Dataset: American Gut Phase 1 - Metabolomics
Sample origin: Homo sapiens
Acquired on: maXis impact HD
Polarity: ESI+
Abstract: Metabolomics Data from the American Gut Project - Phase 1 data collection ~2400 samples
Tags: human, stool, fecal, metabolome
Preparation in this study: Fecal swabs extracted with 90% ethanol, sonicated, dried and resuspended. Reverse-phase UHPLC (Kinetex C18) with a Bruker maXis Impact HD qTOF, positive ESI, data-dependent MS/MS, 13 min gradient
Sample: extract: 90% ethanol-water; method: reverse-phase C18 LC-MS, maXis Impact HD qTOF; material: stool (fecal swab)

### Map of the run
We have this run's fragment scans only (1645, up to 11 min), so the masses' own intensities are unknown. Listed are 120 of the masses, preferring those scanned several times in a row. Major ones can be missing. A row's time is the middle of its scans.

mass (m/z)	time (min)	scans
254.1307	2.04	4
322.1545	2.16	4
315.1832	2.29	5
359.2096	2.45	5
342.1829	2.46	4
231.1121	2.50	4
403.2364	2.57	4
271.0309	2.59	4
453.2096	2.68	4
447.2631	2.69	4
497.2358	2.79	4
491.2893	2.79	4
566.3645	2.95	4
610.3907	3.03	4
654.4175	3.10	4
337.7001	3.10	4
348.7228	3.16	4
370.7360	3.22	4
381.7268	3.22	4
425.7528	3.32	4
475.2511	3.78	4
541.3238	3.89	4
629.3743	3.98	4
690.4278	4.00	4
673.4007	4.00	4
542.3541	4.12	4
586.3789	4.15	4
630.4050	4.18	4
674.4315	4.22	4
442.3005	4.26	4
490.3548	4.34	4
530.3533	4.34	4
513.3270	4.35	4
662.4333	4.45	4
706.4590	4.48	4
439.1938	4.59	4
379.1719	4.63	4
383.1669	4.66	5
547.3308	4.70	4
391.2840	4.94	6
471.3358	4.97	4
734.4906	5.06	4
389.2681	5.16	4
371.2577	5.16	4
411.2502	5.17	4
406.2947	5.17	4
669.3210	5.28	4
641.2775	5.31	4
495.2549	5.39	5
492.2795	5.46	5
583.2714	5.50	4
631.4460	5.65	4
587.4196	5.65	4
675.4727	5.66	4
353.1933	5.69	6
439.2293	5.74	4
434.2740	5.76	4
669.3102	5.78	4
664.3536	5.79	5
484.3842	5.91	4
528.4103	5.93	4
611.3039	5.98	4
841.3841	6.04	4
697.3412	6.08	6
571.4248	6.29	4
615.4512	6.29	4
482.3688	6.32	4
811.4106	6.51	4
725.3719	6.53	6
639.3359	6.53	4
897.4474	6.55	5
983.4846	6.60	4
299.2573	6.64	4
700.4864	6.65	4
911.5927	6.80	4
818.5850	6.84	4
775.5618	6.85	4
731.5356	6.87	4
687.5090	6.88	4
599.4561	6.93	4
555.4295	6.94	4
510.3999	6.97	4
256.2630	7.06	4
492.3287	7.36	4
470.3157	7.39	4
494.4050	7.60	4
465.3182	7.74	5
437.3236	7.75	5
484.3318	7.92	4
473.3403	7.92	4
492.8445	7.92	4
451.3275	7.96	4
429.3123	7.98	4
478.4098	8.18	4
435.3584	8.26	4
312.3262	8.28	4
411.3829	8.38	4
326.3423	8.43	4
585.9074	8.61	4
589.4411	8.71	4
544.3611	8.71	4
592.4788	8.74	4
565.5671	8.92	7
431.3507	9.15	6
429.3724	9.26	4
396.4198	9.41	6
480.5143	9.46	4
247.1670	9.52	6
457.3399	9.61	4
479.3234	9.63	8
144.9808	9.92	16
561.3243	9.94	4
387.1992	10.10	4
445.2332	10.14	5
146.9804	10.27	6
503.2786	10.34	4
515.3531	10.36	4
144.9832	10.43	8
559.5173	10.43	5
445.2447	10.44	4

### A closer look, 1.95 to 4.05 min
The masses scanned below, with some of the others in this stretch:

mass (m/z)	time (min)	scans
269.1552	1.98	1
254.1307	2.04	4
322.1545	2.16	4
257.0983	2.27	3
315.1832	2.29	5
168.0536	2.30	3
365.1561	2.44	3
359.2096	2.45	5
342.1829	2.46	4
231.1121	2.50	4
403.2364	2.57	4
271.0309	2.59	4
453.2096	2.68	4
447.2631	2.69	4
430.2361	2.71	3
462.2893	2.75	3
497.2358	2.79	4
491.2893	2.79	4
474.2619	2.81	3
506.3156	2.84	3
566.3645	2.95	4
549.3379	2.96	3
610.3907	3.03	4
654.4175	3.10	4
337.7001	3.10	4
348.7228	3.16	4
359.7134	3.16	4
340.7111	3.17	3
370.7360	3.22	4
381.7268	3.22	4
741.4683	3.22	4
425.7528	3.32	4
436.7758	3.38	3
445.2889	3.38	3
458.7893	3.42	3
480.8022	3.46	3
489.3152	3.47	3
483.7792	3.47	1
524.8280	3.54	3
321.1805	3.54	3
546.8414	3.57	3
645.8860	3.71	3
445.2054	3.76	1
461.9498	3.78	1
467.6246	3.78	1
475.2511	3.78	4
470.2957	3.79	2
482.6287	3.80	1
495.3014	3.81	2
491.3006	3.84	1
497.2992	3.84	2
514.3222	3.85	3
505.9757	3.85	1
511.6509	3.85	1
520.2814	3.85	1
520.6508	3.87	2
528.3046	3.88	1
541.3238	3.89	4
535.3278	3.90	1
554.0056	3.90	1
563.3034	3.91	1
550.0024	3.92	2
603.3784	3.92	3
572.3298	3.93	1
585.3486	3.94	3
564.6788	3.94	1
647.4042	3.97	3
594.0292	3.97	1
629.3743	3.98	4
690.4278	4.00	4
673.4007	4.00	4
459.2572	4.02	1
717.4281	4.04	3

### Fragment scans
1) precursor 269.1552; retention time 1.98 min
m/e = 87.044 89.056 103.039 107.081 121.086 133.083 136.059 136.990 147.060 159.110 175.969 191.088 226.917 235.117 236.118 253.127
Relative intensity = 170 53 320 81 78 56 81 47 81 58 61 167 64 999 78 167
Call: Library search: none. Formula: undetermined. Small ions: 87.044 C4H7O2+.

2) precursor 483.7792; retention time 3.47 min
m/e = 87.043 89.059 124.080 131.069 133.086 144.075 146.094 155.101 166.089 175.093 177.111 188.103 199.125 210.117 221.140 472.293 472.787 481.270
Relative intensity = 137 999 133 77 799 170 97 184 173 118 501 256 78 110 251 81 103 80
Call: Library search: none. Formula: undetermined. Small ions: 89.059 C4H9O2+, 87.043 C4H7O2+.

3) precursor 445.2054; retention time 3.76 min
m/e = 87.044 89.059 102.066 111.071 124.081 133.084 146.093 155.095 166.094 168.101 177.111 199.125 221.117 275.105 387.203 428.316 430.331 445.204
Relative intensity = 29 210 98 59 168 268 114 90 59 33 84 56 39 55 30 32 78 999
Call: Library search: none. Formula: undetermined. Small ions: 89.059 C4H9O2+, 87.044 C4H7O2+.

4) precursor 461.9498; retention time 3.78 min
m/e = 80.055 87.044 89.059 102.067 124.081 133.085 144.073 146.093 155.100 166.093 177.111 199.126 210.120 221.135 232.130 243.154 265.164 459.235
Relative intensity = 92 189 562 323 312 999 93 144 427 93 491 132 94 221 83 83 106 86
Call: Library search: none. Formula: undetermined. Small ions: 89.059 C4H9O2+, 87.044 C4H7O2+.

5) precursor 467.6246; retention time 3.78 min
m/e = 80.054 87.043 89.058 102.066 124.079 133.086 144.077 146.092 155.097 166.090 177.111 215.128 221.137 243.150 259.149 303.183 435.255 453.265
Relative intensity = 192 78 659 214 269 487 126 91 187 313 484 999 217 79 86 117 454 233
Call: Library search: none. Formula: undetermined. Small ions: 133.086 C6H13O3+, 87.043 C4H7O2+.

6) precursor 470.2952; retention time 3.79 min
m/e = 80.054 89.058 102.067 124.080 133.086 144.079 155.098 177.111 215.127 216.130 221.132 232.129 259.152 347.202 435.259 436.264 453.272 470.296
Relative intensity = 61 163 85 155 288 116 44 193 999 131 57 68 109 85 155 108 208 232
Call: Likely formula C21H40O10 ([M+NH4]+, ion C21H44NO10+). This scan alone may not settle the call.
Peak assignments:
  470.296 precursor
  435.259 C21H39O9+ (H2O + NH3 lost)
  221.132 C17H17+
  215.127 C11H19O4+
  133.086 C6H13O3+
Structure candidates for C21H40O10 [M+NH4]+, most likely first:
  O=C(O)CCCCCCCC(=O)OCCOCCOCCOCCOCCOCCO (in silico) 14%
  none of these 86%

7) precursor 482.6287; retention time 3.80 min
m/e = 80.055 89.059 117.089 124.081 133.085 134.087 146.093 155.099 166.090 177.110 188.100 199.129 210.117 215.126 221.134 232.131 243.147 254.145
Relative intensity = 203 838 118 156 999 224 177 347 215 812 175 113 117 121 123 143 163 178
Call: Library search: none. Formula: undetermined. Small ions: 89.059 C4H9O2+.

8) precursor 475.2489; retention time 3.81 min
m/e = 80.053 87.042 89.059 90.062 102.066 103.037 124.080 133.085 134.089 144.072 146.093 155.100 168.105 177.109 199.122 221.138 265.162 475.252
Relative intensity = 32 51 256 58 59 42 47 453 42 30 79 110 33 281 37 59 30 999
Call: Comes out with scan 6, and the two masses fit one molecule, C21H40O10, as [M+NH4]+ there and [M+Na]+ here. Going by this scan only: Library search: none. Formula: undetermined. Small ions: 102.066 C3H8N3O+, 89.059 C4H9O2+.

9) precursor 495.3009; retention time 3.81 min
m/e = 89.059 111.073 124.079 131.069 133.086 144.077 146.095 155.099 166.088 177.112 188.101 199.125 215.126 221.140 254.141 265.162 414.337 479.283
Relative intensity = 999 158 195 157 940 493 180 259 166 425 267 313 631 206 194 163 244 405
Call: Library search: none. Formula: undetermined. Small ions: 133.086 C6H13O3+, 89.059 C4H9O2+.

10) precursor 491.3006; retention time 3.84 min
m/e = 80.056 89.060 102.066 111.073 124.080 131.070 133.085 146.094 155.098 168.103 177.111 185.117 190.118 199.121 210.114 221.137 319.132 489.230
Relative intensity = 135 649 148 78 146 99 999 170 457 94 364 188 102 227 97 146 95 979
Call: Best ion formula, uncertain: C28H43O7+. Another ion of the same compound would help confirm this.
Peak assignments:
  185.117 C10H17O3+
  131.070 C6H11O3+

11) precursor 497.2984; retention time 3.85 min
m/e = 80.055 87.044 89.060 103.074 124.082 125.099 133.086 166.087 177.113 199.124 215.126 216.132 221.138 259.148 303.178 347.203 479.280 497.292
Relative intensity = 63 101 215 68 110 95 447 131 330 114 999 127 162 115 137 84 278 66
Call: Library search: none. Formula: undetermined. Small ions: 133.086 C6H13O3+, 89.060 C4H9O2+, 87.044 C4H7O2+.

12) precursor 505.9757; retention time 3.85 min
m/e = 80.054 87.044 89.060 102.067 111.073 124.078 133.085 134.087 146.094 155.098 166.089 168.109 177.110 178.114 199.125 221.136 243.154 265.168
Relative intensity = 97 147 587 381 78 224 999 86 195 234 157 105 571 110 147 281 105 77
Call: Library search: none. Formula: undetermined. Small ions: 89.060 C4H9O2+, 87.044 C4H7O2+.

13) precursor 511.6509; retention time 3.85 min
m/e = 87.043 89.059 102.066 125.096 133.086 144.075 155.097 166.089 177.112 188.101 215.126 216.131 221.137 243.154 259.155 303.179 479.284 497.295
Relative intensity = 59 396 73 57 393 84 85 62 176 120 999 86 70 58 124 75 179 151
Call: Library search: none. Formula: undetermined. Small ions: 125.096 C8H13O+, 102.066 C3H8N3O+, 89.059 C4H9O2+.

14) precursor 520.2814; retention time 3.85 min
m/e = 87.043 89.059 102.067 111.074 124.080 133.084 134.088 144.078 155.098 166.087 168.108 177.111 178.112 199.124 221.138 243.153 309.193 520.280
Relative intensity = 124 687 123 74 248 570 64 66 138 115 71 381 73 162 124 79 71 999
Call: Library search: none. Formula: undetermined. Small ions: 166.087 C9H12NO2+, 89.059 C4H9O2+, 87.043 C4H7O2+.

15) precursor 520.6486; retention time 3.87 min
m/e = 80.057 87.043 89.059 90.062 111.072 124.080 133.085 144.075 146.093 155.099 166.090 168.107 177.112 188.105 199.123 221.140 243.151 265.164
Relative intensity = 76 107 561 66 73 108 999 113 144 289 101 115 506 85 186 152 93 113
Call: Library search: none. Formula: undetermined. Small ions: 89.059 C4H9O2+, 87.043 C4H7O2+.

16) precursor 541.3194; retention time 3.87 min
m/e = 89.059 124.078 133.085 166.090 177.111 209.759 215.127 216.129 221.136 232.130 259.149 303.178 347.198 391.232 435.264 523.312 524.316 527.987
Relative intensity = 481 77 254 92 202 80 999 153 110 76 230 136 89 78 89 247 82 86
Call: Best ion formula, uncertain: C25H49O12+.
Peak assignments:
  523.312 C25H47O11+ (H2O lost)
  391.232 C19H35O8+ (C6H14O4 lost)
  303.178 C15H27O6+
  215.127 C11H19O4+
  133.085 C6H13O3+
  89.059 C4H9O2+
Structure candidates for C25H48O12 [M+H]+, most likely first:
  O=C(O)CCCCCCCC(=O)OCCOCCOCCOCCOCCOCCOCCOCCO (in silico) 17%
  none of these 83%

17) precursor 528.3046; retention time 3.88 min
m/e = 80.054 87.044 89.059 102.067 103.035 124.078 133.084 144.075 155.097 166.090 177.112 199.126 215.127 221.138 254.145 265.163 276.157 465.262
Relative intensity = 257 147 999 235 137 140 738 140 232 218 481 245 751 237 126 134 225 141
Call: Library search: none. Formula: undetermined. Small ions: 89.059 C4H9O2+, 87.044 C4H7O2+.

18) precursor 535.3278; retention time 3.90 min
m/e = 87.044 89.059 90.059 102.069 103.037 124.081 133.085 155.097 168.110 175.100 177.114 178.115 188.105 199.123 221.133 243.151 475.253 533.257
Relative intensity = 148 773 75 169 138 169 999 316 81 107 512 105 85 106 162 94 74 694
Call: Best ion formula, uncertain: C30H47O8+. This scan alone may not settle the call.

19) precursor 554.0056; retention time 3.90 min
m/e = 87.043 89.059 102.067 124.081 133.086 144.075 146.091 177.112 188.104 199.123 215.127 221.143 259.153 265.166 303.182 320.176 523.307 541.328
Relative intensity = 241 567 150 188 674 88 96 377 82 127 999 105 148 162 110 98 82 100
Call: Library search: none. Formula: undetermined. Small ions: 146.091 C5H12N3O2+, 133.086 C6H13O3+, 89.059 C4H9O2+, 87.043 C4H7O2+.

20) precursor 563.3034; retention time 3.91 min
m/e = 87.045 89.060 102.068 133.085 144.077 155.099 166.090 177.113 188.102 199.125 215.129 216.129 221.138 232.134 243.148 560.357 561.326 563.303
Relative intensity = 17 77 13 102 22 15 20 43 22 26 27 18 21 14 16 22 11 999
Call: Likely formula C25H48O12 ([M+Na]+, ion C25H48NaO12+). Another ion of the same compound would help confirm this.
Peak assignments:
  563.303 precursor
  221.138 C10H21O5+
  133.085 C6H13O3+
  89.060 C4H9O2+
  87.045 C4H7O2+

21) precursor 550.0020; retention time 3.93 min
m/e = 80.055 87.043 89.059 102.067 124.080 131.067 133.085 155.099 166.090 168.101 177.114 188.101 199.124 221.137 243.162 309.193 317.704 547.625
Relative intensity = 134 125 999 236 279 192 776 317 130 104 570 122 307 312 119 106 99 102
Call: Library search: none. Formula: undetermined. Small ions: 89.059 C4H9O2+.

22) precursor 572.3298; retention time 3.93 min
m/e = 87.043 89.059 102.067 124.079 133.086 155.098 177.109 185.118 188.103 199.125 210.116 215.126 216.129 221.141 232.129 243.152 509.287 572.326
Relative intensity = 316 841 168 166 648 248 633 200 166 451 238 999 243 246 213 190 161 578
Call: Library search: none. Formula: undetermined. Small ions: 133.086 C6H13O3+, 89.059 C4H9O2+.

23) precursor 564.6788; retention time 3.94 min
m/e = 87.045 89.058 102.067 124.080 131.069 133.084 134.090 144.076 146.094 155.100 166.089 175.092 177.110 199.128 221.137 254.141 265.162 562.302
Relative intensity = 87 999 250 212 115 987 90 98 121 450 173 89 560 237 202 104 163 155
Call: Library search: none. Formula: undetermined. Small ions: 144.076 C5H10N3O2+.

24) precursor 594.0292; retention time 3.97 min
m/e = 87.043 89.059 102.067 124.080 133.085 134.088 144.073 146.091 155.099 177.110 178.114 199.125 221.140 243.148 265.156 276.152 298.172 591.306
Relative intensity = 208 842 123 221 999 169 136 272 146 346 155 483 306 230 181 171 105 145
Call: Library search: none. Formula: undetermined. Small ions: 146.091 C5H12N3O2+, 89.059 C4H9O2+.

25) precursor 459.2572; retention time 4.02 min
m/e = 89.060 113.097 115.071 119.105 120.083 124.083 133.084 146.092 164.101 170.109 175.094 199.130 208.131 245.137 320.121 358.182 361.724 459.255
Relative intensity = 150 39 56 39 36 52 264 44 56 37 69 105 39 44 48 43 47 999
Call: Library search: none. Formula: undetermined. Small ions: 113.097 C7H13O+, 89.060 C4H9O2+.

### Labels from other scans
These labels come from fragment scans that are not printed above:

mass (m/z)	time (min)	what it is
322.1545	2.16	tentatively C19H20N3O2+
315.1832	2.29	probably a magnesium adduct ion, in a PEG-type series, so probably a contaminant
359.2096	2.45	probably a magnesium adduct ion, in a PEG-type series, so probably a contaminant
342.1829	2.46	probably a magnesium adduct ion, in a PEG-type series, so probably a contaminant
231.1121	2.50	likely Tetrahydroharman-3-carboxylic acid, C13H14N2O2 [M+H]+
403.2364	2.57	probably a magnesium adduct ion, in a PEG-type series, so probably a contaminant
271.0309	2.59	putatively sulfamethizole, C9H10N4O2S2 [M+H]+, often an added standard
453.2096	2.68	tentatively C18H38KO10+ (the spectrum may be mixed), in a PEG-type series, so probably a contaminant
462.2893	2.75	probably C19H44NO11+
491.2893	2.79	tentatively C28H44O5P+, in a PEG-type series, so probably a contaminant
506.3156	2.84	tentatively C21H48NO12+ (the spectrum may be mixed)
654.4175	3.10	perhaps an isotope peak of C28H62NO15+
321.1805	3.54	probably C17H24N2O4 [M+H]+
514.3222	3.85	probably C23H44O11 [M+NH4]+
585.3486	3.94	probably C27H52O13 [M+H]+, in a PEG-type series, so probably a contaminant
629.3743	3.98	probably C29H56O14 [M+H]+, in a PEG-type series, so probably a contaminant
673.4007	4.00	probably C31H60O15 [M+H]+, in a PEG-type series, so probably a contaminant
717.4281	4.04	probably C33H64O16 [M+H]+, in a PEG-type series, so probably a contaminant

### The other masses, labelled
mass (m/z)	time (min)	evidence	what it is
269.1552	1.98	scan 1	unlabelled
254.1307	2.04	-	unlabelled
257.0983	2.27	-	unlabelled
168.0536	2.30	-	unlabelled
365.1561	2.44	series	likely a PEG-type polymer or detergent, one of a series 44.026 Da apart in neutral mass
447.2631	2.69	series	likely a PEG-type polymer or detergent, one of a series 44.026 Da apart in neutral mass
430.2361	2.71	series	likely a PEG-type polymer or detergent, one of a series 44.026 Da apart in neutral mass
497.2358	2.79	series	likely a PEG-type polymer or detergent, one of a series 44.026 Da apart in neutral mass
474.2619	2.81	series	likely a PEG-type polymer or detergent, one of a series 44.026 Da apart in neutral mass
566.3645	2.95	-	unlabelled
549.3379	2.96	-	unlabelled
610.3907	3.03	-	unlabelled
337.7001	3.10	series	likely a PEG-type polymer or detergent, one of a series 44.026 Da apart in neutral mass
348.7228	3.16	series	likely a PEG-type polymer or detergent, one of a series 44.026 Da apart in neutral mass
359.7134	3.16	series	likely a PEG-type polymer or detergent, one of a series 44.026 Da apart in neutral mass
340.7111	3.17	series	likely a PEG-type polymer or detergent, one of a series 44.026 Da apart in neutral mass
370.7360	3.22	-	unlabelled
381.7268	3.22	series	likely a PEG-type polymer or detergent, one of a series 44.026 Da apart in neutral mass
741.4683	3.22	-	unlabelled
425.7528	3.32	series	likely a PEG-type polymer or detergent, one of a series 44.026 Da apart in neutral mass
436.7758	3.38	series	likely a PEG-type polymer or detergent, one of a series 44.026 Da apart in neutral mass
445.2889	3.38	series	likely a PEG-type polymer or detergent, one of a series 44.026 Da apart in neutral mass
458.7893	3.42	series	likely a PEG-type polymer or detergent, one of a series 44.026 Da apart in neutral mass
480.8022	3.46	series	likely a PEG-type polymer or detergent, one of a series 44.026 Da apart in neutral mass
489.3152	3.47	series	likely a PEG-type polymer or detergent, one of a series 44.026 Da apart in neutral mass
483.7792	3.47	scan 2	unlabelled
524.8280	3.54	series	likely a PEG-type polymer or detergent, one of a series 44.026 Da apart in neutral mass
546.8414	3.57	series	likely a PEG-type polymer or detergent, one of a series 44.026 Da apart in neutral mass
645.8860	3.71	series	likely a PEG-type polymer or detergent, one of a series 44.026 Da apart in neutral mass
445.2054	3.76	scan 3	unlabelled
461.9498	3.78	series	likely a PEG-type polymer or detergent, one of a series 44.026 Da apart in neutral mass
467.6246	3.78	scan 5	unlabelled
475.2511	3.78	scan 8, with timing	probably [M+Na]+ of the molecule that gives 470.2957 (C21H40O10)
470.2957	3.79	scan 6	probably C21H40O10 [M+NH4]+
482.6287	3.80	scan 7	unlabelled
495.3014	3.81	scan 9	unlabelled
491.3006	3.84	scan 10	tentatively C28H43O7+, in a PEG-type series, so probably a contaminant
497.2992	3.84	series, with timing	probably [M+H]+ of the molecule that gives 514.3222 (C23H44O11)
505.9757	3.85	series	likely a PEG-type polymer or detergent, one of a series 44.026 Da apart in neutral mass
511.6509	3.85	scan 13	unlabelled
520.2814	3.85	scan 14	unlabelled
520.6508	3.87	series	likely a PEG-type polymer or detergent, one of a series 44.026 Da apart in neutral mass
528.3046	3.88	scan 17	unlabelled
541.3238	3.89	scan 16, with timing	probably [M+H]+ of the molecule that gives 563.3034 (C25H48O12)
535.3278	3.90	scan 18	tentatively C30H47O8+, in a PEG-type series, so probably a contaminant
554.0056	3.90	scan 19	unlabelled
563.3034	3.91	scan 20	probably C25H48O12 [M+Na]+
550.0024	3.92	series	likely a PEG-type polymer or detergent, one of a series 44.026 Da apart in neutral mass
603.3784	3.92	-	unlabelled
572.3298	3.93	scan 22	unlabelled
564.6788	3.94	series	likely a PEG-type polymer or detergent, one of a series 44.026 Da apart in neutral mass
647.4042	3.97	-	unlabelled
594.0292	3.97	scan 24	unlabelled
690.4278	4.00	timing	probably [M+NH4]+ of the molecule that gives 673.4007 (C31H60O15), in a PEG-type series, so probably a contaminant
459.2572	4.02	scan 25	unlabelled

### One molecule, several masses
- At 3.79 min, 2 masses probably come from one molecule, C21H40O10: 470.2957 [M+NH4]+ and 475.2511 [M+Na]+.
- At 3.85 min, 2 masses probably come from one molecule, C23H44O11: 514.3222 [M+NH4]+ and 497.2992 [M+H]+.
- At 3.91 min, 2 masses probably come from one molecule, C25H48O12: 563.3034 [M+Na]+ and 541.3238 [M+H]+.
- At 4.00 min, 2 masses probably come from one molecule, C31H60O15, in a PEG-type series, so probably a contaminant: 673.4007 [M+H]+ and 690.4278 [M+NH4]+.